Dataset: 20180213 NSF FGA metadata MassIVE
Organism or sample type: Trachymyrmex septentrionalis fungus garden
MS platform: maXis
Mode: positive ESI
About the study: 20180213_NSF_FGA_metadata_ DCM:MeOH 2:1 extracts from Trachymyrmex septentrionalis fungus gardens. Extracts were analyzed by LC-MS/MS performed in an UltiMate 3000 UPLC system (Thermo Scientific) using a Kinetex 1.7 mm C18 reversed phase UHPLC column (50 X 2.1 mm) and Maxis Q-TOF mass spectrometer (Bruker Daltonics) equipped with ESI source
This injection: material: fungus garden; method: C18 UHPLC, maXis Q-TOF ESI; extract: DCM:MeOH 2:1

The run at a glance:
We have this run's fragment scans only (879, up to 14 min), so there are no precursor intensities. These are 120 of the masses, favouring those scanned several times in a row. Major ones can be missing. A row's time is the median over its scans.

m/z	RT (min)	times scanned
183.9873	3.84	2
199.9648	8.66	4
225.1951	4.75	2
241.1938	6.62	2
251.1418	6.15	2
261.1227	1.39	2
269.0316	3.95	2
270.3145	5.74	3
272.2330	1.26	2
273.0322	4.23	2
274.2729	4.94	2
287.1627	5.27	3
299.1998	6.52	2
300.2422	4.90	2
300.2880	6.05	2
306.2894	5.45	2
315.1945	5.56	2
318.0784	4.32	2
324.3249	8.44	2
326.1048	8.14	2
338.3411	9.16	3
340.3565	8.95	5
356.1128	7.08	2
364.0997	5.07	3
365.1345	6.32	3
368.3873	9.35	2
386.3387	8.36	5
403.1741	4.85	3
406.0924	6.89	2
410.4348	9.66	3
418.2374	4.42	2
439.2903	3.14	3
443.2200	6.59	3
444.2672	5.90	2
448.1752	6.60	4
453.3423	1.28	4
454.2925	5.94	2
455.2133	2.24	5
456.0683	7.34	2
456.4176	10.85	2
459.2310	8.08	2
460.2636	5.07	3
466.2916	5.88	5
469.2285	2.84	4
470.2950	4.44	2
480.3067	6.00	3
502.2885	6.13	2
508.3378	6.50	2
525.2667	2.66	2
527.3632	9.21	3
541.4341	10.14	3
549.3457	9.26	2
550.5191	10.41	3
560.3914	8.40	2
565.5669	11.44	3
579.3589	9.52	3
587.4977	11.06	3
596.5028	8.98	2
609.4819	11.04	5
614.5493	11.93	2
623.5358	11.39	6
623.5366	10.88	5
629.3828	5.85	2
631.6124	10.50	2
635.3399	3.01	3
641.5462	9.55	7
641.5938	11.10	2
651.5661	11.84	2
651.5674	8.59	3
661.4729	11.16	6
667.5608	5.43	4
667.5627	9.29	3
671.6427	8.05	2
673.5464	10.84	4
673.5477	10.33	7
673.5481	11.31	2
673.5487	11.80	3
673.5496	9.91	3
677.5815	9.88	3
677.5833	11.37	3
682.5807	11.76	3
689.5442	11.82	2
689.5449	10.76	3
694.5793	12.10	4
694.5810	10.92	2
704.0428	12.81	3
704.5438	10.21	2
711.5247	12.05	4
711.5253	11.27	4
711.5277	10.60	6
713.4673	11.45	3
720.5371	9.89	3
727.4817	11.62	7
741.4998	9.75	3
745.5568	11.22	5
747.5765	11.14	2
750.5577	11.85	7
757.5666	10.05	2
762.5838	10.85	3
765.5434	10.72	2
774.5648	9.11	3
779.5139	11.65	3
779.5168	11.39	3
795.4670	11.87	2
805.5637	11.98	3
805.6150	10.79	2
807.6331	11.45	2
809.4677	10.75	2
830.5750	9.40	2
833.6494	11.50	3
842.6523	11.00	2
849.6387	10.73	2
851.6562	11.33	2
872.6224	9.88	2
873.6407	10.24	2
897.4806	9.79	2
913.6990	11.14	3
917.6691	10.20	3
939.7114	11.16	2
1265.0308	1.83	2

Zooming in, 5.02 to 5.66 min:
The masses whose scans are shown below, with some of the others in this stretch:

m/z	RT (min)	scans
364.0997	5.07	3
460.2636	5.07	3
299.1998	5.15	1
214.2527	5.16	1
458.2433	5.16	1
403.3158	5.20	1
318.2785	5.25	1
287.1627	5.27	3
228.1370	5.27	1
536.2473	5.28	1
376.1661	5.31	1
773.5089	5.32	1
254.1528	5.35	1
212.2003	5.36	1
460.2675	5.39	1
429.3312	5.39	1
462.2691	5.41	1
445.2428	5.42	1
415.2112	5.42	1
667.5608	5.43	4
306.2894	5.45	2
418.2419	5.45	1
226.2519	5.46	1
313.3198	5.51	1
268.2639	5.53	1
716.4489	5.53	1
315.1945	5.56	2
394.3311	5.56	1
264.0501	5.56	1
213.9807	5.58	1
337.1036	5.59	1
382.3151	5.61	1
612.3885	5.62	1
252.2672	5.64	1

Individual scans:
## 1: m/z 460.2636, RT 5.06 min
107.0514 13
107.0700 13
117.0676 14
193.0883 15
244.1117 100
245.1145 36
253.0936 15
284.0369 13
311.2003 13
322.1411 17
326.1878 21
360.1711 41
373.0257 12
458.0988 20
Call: Fragments with one fitting formula: 107.0700 C4H11O3+. No confident formula. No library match.

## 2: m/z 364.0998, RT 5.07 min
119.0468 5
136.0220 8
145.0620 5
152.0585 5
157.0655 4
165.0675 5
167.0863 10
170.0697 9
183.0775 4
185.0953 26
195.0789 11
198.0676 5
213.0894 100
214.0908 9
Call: Ranked ion formulas (unconfirmed): C15H19NNaO8+, score 0.11. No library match.

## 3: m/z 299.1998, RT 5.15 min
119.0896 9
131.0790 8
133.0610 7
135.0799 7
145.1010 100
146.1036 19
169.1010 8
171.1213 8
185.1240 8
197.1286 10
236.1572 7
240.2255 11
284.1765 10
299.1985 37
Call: C20H27O2+; most likely C20H26O2 as [M+H]+. No structure assigned.
Peak formulas, by exact mass: 299.1985 precursor | 169.1010 C13H13+ loss of C7H14O2 | 145.1010 C11H13+ loss of C9H14O2 | 135.0799 C9H11O+ loss of C11H16O

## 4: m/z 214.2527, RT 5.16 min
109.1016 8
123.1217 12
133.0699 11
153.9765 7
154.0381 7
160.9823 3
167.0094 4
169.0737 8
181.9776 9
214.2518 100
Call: Ion formula probably C14H32N+.

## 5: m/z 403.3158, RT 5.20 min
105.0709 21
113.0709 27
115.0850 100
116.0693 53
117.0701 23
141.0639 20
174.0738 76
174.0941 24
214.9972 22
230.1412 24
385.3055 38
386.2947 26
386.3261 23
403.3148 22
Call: Precursor loses H2O to 385.3055. Fragments with one fitting formula: 116.0693 C5H10NO2+, 115.0850 C5H11N2O+, 113.0709 C5H9N2O+, 105.0709 C8H9+. No confident formula. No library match.

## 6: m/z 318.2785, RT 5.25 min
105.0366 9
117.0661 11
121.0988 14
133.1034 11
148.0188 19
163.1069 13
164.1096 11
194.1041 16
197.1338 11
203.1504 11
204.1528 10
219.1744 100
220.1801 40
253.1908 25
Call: Ion formula C21H36NO+; adduct and structure open.

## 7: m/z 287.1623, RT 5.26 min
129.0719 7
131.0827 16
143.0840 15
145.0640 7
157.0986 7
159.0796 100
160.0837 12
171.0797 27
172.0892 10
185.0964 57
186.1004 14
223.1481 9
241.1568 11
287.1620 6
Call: C18H23O3+; most likely C18H22O3 as [M+H]+. No structure assigned.
Ranked candidates for C18H22O3 [M+H]+: Cc1ccc2c(c1)C(=O)CC1C(C)(C(=O)O)CCCC21C: 6% | Cc1ccc2c(c1)C1(C)CCCC(C)(C(=O)O)C1CC2=O (in silico): 4% | not listed: 90%
Peak formulas, by exact mass: 287.1620 precursor | 241.1568 C17H21O+ loss of CH2O2 | 223.1481 C17H19+ loss of CH2O2 + H2O | 185.0964 C13H13O+ loss of C5H10O2 | 171.0797 C12H11O+ loss of C6H12O2 | 159.0796 C11H11O+ loss of C7H12O2 | 145.0640 C10H9O+ loss of C8H14O2 | 143.0840 C11H11+ loss of C7H12O3

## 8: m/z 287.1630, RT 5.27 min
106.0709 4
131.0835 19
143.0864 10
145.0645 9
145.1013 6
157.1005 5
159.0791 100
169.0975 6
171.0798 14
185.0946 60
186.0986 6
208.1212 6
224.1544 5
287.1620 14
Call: Ion formula C18H23O3+; adduct and structure open.
Peak formulas, by exact mass: 287.1620 precursor | 185.0946 C13H13O+ loss of C5H10O2 | 171.0798 C12H11O+ loss of C6H12O2 | 159.0791 C11H11O+ loss of C7H12O2 | 157.1005 C12H13+ loss of C6H10O3 | 145.1013 C11H13+ loss of C7H10O3 | 145.0645 C10H9O+ loss of C8H14O2 | 143.0864 C11H11+ loss of C7H12O3

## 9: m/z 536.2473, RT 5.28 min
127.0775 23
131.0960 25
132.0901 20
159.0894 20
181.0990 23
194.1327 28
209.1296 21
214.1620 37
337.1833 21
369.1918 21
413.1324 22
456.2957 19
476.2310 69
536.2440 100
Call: No confident formula. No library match.

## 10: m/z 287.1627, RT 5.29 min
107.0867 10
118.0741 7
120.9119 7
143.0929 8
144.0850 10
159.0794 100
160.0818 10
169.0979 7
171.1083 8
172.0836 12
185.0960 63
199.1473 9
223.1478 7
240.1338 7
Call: Ion formula C18H23O3+; adduct and structure open.
Peak formulas, by exact mass: 223.1478 C17H19+ loss of CH2O2 + H2O | 199.1473 C15H19+ loss of C3H4O3 | 185.0960 C13H13O+ loss of C5H10O2 | 159.0794 C11H11O+ loss of C7H12O2 | 107.0867 C8H11+ loss of C10H12O3

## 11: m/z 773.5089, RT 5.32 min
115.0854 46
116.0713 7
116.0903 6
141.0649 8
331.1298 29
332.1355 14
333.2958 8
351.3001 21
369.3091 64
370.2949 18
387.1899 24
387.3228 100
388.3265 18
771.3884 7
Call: Fragments with one fitting formula: 116.0713 C5H10NO2+, 115.0854 C5H11N2O+. No confident formula. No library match.

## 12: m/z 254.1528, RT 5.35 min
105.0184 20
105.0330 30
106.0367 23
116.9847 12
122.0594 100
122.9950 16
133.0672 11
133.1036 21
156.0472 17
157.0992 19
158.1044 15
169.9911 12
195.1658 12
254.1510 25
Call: Ion formula probably C17H20NO+. Some main peaks are unassigned, so the spectrum may be mixed.

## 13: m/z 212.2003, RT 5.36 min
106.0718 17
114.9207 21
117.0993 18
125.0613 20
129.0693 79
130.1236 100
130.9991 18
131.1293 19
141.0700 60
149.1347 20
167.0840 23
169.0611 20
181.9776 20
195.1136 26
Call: Ion formula probably C13H26NO+. Some main peaks are unassigned, so the spectrum may be mixed.

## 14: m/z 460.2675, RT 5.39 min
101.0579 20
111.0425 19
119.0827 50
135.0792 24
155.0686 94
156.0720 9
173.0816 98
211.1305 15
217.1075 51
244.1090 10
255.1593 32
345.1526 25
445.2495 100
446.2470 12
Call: Ion formula probably C25H35N5NaO2+. This scan alone may not settle the call.
Peak formulas, by exact mass: 217.1075 C11H13N4O+ | 173.0816 C9H9N4+ | 135.0792 C9H11O+

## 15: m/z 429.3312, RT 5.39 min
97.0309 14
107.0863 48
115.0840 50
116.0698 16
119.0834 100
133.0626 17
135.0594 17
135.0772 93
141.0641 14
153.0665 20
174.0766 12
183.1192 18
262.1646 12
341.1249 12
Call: Fragments with one fitting formula: 116.0698 C5H10NO2+, 107.0863 C8H11+. No confident formula. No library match.

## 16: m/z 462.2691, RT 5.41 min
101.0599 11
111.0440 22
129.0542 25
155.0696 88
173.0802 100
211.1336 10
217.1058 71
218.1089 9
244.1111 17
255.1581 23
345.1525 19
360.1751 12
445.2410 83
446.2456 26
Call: C22H40NO9+; most likely C22H36O9 as [M+NH4]+. No structure assigned.
Peak formulas, by exact mass: 445.2410 C22H37O9+ loss of NH3 | 345.1525 C16H25O8+ loss of C6H15NO | 255.1581 C14H23O4+ | 244.1111 C18H14N+ | 217.1058 C10H17O5+ | 211.1336 C12H19O3+ | 173.0802 C8H13O4+ | 155.0696 C8H11O3+ | 129.0542 C6H9O3+ | 111.0440 C6H7O2+ | 101.0599 C5H9O2+

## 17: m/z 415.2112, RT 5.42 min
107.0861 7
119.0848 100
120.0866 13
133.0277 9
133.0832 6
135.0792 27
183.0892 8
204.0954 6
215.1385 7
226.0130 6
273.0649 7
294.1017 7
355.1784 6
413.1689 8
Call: C24H31O6+; most likely C24H30O6 as [M+H]+. No structure assigned.
Peak formulas, by exact mass: 135.0792 C9H11O+ | 133.0277 C8H5O2+ | 119.0848 C9H11+ | 107.0861 C8H11+

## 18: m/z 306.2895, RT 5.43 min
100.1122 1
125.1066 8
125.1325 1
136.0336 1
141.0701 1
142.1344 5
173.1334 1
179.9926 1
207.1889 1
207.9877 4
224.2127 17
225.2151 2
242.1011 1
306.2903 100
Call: [M+H]+ of C19H35N3; best candidate, uncertain: 1,2,3-tricyclohexylguanidine, C1CCC(N=C(NC2CCCCC2)NC2CCCCC2)CC1. Class: Organonitrogen compounds.
Ranked candidates for C19H35N3 [M+H]+: 1,2,3-tricyclohexylguanidine, C1CCC(N=C(NC2CCCCC2)NC2CCCCC2)CC1: 59% | 1,1,2-tricyclohexylguanidine, NC(=NC1CCCCC1)N(C1CCCCC1)C1CCCCC1: 7% | not listed: 34%
Peak formulas, by exact mass: 306.2903 precursor | 224.2127 C13H26N3+ loss of C6H10 | 142.1344 C7H16N3+ loss of C12H20 | 141.0701 C11H9+ | 125.1325 C9H17+ loss of C10H19N3 | 125.1066 C7H13N2+ loss of C12H23N | 100.1122 C6H14N+

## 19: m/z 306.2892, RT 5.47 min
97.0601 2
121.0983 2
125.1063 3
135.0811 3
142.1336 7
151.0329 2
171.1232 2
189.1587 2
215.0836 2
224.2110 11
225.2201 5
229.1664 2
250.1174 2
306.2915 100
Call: [M+H]+ of C19H35N3; best candidate, uncertain: 1,2,3-tricyclohexylguanidine, C1CCC(N=C(NC2CCCCC2)NC2CCCCC2)CC1.

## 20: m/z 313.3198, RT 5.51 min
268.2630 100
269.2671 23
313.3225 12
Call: C19H41N2O+; most likely C19H40N2O as [M+H]+. No structure assigned. This scan alone may not settle the call.
Ranked candidates for C19H40N2O [M+H]+: N-[3-(dimethylamino)propyl]tetradecanamide, CCCCCCCCCCCCCC(=O)NCCCN(C)C: 23% | N-[2-(dimethylamino)ethyl]pentadecanamide, CCCCCCCCCCCCCCC(=O)NCCN(C)C: 4% | not listed: 73%
Peak formulas, by exact mass: 313.3225 precursor | 268.2630 C17H34NO+ loss of C2H7N

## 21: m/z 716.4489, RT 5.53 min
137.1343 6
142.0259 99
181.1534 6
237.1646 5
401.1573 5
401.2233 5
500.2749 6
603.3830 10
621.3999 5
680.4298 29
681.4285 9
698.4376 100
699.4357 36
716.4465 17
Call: Precursor loses H2O to 698.4376, 2 H2O to 680.4298. No confident formula. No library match.

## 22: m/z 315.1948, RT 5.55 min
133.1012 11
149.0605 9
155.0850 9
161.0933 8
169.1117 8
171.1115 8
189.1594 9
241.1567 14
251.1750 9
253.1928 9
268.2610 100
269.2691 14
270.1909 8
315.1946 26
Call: C20H27O3+; most likely C20H26O3 as [M+H]+. No structure assigned. Some main peaks are unassigned, so the spectrum may be mixed.

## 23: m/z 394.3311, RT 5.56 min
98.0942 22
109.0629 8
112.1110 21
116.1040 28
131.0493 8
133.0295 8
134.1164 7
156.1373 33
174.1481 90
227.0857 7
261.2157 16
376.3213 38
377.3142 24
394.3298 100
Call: Ion formula probably C24H44NO3+.
Peak formulas, by exact mass: 394.3298 precursor | 376.3213 C24H42NO2+ loss of H2O | 174.1481 C9H20NO2+ | 156.1373 C9H18NO+ | 134.1164 C6H16NO2+ | 131.0493 C9H7O+ | 112.1110 C7H14N+

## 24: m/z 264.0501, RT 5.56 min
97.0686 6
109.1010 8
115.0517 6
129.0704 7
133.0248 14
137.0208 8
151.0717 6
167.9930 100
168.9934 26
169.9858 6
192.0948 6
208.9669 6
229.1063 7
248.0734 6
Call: Ion formula probably C13H14NOS2+.
Ranked candidates for C13H13NOS2 [M+H]+: 2-(1,3-benzothiazol-2-ylsulfanyl)cyclohexan-1-one, O=C1CCCCC1Sc1nc2ccccc2s1: 38% | not listed: 62%
Peak formulas, by exact mass: 167.9930 C7H6NS2+ loss of C6H8O | 129.0704 C10H9+ loss of C3H5NOS2

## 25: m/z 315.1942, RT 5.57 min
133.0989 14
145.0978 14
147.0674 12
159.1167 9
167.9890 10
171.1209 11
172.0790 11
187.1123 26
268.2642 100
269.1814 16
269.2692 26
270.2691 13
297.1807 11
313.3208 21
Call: Ion formula probably C20H27O3+. Some main peaks are unassigned, so the spectrum may be mixed.

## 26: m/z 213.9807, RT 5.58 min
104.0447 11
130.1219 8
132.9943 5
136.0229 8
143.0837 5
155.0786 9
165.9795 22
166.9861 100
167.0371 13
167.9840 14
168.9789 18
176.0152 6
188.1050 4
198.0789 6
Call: Ion formula probably C8H8NS3+. The call may need more than this one scan.
Ranked candidates for C8H7NS3 [M+H]+: 2-(methyldisulfanyl)-1,3-benzothiazole, CSSc1nc2ccccc2s1: 38% | not listed: 62%

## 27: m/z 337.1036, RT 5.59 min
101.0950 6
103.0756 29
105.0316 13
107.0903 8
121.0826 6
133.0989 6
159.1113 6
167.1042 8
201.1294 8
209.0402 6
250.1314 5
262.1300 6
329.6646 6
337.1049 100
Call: Ion formula probably C18H18NaO5+. Another ion of the same compound would help confirm this.

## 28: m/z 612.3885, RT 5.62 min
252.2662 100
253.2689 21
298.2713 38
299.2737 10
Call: Ranked ion formulas (unconfirmed): C36H54NO7+, score 0.20. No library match.

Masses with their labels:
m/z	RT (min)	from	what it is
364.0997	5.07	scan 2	unknown
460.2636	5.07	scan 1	unknown
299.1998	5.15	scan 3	probably C20H26O2 [M+H]+
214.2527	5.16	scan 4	tentatively C14H32N+
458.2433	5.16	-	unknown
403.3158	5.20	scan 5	unknown
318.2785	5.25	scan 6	probably C21H36NO+
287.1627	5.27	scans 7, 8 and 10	probably C18H22O3 [M+H]+
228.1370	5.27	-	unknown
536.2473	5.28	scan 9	unknown
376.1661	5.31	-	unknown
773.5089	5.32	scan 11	unknown
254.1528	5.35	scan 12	tentatively C17H20NO+ (the spectrum may be mixed)
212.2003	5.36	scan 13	tentatively C13H26NO+ (the spectrum may be mixed)
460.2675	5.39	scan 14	tentatively C25H35N5NaO2+
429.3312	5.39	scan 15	unknown
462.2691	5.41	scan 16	probably C22H36O9 [M+NH4]+
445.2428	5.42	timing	probably [M+H]+ of the molecule that gives 462.2691 (C22H36O9)
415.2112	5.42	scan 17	probably C24H30O6 [M+H]+
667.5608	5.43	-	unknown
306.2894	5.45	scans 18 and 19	tentatively 1,2,3-tricyclohexylguanidine, C19H35N3 [M+H]+, usually a lab contaminant
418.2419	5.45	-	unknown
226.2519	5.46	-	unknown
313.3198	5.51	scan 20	probably C19H40N2O [M+H]+
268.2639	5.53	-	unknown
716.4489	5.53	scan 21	unknown
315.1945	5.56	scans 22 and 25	probably C20H26O3 [M+H]+ (the spectrum may be mixed)
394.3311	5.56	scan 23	tentatively C24H44NO3+
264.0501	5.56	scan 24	tentatively C13H14NOS2+
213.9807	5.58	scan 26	tentatively C8H8NS3+
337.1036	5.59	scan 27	tentatively C18H18NaO5+
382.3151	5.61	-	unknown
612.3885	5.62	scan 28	unknown
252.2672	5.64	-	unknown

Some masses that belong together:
- At 5.41 min, 2 masses probably come from one molecule, C22H36O9: 462.2691 [M+NH4]+ and 445.2428 [M+H]+.